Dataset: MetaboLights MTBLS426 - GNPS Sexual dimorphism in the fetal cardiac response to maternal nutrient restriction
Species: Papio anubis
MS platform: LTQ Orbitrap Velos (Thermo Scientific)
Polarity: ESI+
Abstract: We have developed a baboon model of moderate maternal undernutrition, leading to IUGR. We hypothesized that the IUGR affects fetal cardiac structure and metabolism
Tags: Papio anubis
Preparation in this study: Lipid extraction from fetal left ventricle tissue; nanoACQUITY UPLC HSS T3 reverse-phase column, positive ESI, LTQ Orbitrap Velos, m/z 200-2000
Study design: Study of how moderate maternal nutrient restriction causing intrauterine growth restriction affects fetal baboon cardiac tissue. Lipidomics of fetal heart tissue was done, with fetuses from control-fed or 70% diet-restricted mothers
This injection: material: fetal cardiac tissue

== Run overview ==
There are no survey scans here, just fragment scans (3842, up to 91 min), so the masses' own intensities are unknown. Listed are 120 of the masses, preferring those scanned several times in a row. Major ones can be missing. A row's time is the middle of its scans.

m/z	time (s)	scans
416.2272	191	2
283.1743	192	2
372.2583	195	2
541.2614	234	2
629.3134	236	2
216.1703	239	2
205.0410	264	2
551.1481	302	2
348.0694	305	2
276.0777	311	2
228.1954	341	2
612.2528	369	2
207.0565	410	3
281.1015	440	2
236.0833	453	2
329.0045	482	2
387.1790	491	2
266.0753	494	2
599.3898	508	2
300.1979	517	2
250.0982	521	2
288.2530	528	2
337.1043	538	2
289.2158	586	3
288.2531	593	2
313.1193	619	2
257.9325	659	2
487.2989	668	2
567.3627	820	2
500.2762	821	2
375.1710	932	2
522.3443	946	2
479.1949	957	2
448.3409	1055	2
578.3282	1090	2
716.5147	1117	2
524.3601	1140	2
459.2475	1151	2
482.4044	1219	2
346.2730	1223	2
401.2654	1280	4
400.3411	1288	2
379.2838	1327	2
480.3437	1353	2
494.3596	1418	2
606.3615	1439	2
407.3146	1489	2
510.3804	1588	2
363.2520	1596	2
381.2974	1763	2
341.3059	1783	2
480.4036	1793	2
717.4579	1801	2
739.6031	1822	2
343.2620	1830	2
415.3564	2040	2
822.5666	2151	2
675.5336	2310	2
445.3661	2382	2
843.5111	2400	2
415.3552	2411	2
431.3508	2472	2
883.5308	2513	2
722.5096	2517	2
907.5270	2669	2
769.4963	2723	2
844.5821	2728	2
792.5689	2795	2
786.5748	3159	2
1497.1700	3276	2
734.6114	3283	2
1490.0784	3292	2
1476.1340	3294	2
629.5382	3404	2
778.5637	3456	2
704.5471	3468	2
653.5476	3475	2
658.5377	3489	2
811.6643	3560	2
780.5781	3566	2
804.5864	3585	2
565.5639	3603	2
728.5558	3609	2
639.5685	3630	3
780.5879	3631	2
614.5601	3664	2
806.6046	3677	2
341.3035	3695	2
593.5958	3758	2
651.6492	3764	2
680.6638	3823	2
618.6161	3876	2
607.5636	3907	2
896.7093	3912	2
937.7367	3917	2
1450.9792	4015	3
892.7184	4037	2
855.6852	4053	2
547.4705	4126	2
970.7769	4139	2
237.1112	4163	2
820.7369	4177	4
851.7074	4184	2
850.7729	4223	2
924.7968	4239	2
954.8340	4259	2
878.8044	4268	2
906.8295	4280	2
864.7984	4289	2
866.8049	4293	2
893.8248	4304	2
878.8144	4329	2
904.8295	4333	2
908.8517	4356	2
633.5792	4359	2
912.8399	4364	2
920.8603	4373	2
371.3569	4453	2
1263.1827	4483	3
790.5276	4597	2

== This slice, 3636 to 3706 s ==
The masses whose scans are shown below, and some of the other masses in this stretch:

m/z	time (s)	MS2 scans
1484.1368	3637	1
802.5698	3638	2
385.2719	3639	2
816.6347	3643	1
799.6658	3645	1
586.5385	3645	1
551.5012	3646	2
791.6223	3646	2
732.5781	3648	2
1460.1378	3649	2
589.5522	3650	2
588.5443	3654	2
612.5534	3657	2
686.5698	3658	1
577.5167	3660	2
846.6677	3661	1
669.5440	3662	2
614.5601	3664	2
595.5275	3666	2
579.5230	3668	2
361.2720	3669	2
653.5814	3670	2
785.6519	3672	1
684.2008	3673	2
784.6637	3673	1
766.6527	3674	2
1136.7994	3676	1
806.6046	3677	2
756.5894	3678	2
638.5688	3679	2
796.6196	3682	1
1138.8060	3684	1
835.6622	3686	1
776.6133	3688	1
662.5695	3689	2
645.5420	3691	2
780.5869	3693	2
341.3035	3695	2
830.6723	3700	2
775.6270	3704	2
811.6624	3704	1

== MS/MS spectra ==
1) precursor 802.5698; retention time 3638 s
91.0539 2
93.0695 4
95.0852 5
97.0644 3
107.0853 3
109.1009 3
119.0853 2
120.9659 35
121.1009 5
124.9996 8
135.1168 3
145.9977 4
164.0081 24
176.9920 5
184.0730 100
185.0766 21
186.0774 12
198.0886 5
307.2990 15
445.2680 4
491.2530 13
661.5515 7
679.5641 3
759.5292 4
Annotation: Ion formula probably C45H82NNaO7P+. (p = 0.88). Likely class: Glycerophospholipids.
Assigned peaks:
95.0852: C7H11+
121.1009: C9H13+
145.9977: C2H6NNaO3P+
164.0081: C2H8NNaO4P+
176.9920: C3H7NaO5P+
307.2990: C21H39O+
445.2680: C21H43NaO6P+
491.2530: C25H41NaO6P+
661.5515: C43H74NaO3+ (C2H8NO4P lost)

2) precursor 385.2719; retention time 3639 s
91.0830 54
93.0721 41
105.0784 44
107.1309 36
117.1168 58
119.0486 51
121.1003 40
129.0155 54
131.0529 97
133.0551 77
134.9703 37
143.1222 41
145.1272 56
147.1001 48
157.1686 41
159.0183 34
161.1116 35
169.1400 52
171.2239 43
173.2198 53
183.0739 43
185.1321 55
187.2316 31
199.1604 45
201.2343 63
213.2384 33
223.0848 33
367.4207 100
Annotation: The ion is C25H37O3+. A better scan would help confirm this. Some main peaks are unassigned, so the spectrum may be mixed.

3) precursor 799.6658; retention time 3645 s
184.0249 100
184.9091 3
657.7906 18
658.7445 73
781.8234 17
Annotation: A weak lead: SM 41:2;O2, C46H91N2O6P, [M+H]+. Some main peaks are unassigned, so the spectrum may be mixed.

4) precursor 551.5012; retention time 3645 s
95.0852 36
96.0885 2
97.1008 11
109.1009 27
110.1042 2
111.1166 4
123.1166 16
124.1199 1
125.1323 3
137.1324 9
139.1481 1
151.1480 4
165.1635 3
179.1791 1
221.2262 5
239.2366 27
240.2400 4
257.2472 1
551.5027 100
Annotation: The ion is C35H67O4+. (p = 1.00). Likely class: Glycerolipids.
Assigned peaks:
95.0852: C7H11+
97.1008: C7H13+
109.1009: C8H13+
111.1166: C8H15+
123.1166: C9H15+
125.1323: C9H17+
137.1324: C10H17+
151.1480: C11H19+
165.1635: C12H21+
221.2262: C16H29+
239.2366: C16H31O+
551.5027: C35H67O4+ precursor

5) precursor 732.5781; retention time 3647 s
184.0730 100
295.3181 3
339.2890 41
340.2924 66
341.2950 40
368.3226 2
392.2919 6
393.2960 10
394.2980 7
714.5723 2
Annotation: Ion formula probably C41H81NO7P+. The selected precursor is its M+2 isotope peak. (p = 0.57)

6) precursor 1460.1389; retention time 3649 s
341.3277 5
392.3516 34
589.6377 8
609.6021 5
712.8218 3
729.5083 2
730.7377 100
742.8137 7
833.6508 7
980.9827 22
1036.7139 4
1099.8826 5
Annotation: Ion formula probably C82H161N2O14P2+. This ion alone may not settle the call. Some main peaks are unassigned, so the spectrum may be mixed.

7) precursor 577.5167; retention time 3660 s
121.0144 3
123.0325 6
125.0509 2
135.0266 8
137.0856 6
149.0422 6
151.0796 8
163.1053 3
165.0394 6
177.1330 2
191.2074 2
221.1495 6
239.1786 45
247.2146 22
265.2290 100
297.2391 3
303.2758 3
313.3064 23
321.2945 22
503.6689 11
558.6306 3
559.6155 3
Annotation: The ion is C37H69O4+. A better scan would help confirm this. Some main peaks are unassigned, so the spectrum may be mixed.

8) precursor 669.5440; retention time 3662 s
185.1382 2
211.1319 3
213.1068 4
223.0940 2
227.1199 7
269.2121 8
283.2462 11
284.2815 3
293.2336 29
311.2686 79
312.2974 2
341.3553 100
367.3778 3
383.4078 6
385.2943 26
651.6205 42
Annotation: The ion is C43H73O5+. A better scan would help confirm this. Some main peaks are unassigned, so the spectrum may be mixed.

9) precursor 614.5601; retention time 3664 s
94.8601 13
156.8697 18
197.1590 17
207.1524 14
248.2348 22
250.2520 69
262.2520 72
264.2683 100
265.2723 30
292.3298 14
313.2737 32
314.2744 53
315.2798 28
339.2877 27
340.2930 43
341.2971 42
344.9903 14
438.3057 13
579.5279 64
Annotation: The ion is C37H74NO5+. The selected precursor is its M+2 isotope peak.

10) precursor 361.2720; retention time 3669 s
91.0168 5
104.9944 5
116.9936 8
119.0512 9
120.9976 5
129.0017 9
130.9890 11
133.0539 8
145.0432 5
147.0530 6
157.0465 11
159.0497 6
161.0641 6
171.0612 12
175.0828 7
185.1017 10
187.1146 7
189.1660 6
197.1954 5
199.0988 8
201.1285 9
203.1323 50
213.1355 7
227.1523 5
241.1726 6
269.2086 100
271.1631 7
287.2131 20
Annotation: The ion is C23H37O3+. A better scan would help confirm this. Some main peaks are unassigned, so the spectrum may be mixed.

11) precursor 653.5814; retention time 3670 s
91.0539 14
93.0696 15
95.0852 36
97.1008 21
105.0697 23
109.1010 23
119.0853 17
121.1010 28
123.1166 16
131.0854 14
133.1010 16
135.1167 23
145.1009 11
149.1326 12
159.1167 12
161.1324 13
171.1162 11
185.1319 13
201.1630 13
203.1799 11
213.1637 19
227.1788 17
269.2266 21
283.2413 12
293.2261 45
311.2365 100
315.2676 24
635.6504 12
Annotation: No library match. Tentative formulas, best first: C44H77O3+ 0.15. Small ions: 171.1162 C13H15+, 161.1324 C12H17+, 159.1167 C12H15+, 149.1326 C11H17+, 145.1009 C11H13+, 135.1167 C10H15+, 133.1010 C10H13+, 131.0854 C10H11+, 123.1166 C9H15+, 121.1010 C9H13+, 119.0853 C9H11+, 109.1010 C8H13+, 105.0697 C8H9+, 97.1008 C7H13+, 95.0852 C7H11+, 93.0696 C7H9+, 91.0539 C7H7+.

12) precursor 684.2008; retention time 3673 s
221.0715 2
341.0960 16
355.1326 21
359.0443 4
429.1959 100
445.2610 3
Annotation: Likely siloxane background ion. A better scan would help confirm this. (p = 0.93)

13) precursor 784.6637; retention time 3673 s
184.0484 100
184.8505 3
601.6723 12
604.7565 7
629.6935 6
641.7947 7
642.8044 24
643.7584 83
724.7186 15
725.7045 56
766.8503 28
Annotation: Ion formula probably C46H90NO8+. This ion alone may not settle the call. Some main peaks are unassigned, so the spectrum may be mixed.

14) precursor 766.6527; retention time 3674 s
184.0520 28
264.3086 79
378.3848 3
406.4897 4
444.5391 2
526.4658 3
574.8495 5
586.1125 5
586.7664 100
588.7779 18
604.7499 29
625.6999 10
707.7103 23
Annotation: The ion is C46H88NO7+. A better scan would help confirm this. Some main peaks are unassigned, so the spectrum may be mixed.

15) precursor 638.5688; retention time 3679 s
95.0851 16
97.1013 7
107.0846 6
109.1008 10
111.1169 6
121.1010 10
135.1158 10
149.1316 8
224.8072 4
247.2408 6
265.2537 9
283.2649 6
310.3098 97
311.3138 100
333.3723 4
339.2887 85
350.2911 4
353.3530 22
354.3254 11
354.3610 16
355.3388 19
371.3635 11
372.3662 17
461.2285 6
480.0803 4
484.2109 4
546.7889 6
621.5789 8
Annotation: Ion formula probably C39H76NO5+. (p = 0.77).
Assigned peaks:
95.0851: C7H11+
97.1013: C7H13+
107.0846: C8H11+
109.1008: C8H13+
111.1169: C8H15+
121.1010: C9H13+
135.1158: C10H15+
149.1316: C11H17+
247.2408: C18H31+
310.3098: C20H40NO+
339.2887: C21H39O3+
350.2911: C18H40NO5+

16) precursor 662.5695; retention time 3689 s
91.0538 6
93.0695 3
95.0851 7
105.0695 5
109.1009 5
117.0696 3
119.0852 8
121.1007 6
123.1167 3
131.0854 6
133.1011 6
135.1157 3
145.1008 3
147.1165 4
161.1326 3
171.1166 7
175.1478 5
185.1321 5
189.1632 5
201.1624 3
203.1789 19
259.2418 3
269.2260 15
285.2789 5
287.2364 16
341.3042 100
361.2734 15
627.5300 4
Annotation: diacylglycerol; DG 18:0_20:4; C41H72O5; [M+NH4]+.
Assigned peaks:
91.0538: C7H7+
95.0851: C7H11+
105.0695: C8H9+
109.1009: C8H13+
119.0852: C9H11+
121.1007: C9H13+
131.0854: C10H11+
133.1011: C10H13+
147.1165: C11H15+
171.1166: C13H15+
175.1478: C13H19+
185.1321: C14H17+
189.1632: C14H21+
203.1789: C15H23+
269.2260: C20H29+
285.2789: C18H37O2+
287.2364: C20H31O+
341.3042: C21H41O3+
361.2734: C23H37O3+

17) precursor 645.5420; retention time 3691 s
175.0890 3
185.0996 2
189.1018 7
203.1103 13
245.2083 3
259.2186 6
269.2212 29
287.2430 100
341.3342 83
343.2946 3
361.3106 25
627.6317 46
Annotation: Appears at about the same time as scan 16, and the two masses fit one molecule, C41H72O5, as [M+NH4]+ there and [M+H]+ here. The ion is then C41H73O5+.

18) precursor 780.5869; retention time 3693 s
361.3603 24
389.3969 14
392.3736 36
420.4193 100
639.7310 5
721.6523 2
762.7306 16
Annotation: The ion is C45H83NO7P+. (p = 0.98). Likely class: Glycerophospholipids. A better scan would help confirm this.
Assigned peaks:
420.4193: C28H54NO+

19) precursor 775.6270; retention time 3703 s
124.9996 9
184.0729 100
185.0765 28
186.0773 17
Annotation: Likely the lipid SM 38:1;O3 (C43H88N2O7P, [M]+). (p = 0.83).
Assigned peaks:
124.9996: C2H6O4P+
184.0729: C5H15NO4P+

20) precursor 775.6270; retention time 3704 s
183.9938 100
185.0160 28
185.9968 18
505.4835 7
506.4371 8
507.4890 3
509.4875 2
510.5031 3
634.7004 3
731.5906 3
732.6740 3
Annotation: The ion is C43H88N2O7P+. A better scan would help confirm this.

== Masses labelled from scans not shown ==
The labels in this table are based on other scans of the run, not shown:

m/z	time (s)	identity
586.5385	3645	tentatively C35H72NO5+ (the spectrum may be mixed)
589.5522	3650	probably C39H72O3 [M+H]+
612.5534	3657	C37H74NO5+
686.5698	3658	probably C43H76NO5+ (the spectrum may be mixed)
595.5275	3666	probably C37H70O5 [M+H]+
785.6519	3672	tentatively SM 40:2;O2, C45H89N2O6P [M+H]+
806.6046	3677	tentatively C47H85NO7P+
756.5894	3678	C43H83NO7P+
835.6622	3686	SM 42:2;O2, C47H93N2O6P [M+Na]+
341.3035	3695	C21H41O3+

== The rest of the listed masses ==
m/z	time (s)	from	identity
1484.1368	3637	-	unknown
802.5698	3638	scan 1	tentatively C45H82NNaO7P+
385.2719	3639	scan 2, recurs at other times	probably C25H37O3+ (the spectrum may be mixed) (perhaps background, or a peak's tail)
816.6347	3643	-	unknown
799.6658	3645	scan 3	tentatively SM 41:2;O2, C46H91N2O6P [M+H]+ (the spectrum may be mixed)
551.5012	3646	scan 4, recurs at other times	C35H67O4+ (perhaps background, or a peak's tail)
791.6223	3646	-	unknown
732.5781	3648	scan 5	perhaps an isotope peak of C41H81NO7P+
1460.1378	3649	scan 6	tentatively C82H161N2O14P2+ (the spectrum may be mixed)
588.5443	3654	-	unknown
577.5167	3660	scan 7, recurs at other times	probably C37H69O4+ (the spectrum may be mixed) (perhaps background, or a peak's tail)
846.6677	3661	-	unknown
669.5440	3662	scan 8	probably C43H73O5+ (the spectrum may be mixed)
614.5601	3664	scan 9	perhaps an isotope peak of C37H74NO5+
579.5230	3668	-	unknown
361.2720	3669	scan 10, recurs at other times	probably C23H37O3+ (the spectrum may be mixed) (perhaps background, or a peak's tail)
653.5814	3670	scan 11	unknown
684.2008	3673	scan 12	probably a siloxane background ion
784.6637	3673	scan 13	tentatively C46H90NO8+ (the spectrum may be mixed)
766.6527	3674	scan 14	probably C46H88NO7+ (the spectrum may be mixed)
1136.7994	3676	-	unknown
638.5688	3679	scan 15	tentatively C39H76NO5+
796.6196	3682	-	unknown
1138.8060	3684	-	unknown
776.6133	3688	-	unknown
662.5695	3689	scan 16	DG 18:0_20:4, C41H72O5 [M+NH4]+
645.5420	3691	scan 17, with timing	probably [M+H]+ of the molecule that gives 662.5695 (DG 18:0_20:4)
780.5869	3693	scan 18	probably C45H83NO7P+
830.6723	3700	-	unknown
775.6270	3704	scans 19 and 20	likely SM 38:1;O3, C43H88N2O7P [M]+
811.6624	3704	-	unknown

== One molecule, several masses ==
- At 3689 s, 2 masses probably come from one molecule, DG 18:0_20:4 (C41H72O5): 662.5695 [M+NH4]+ and 645.5420 [M+H]+.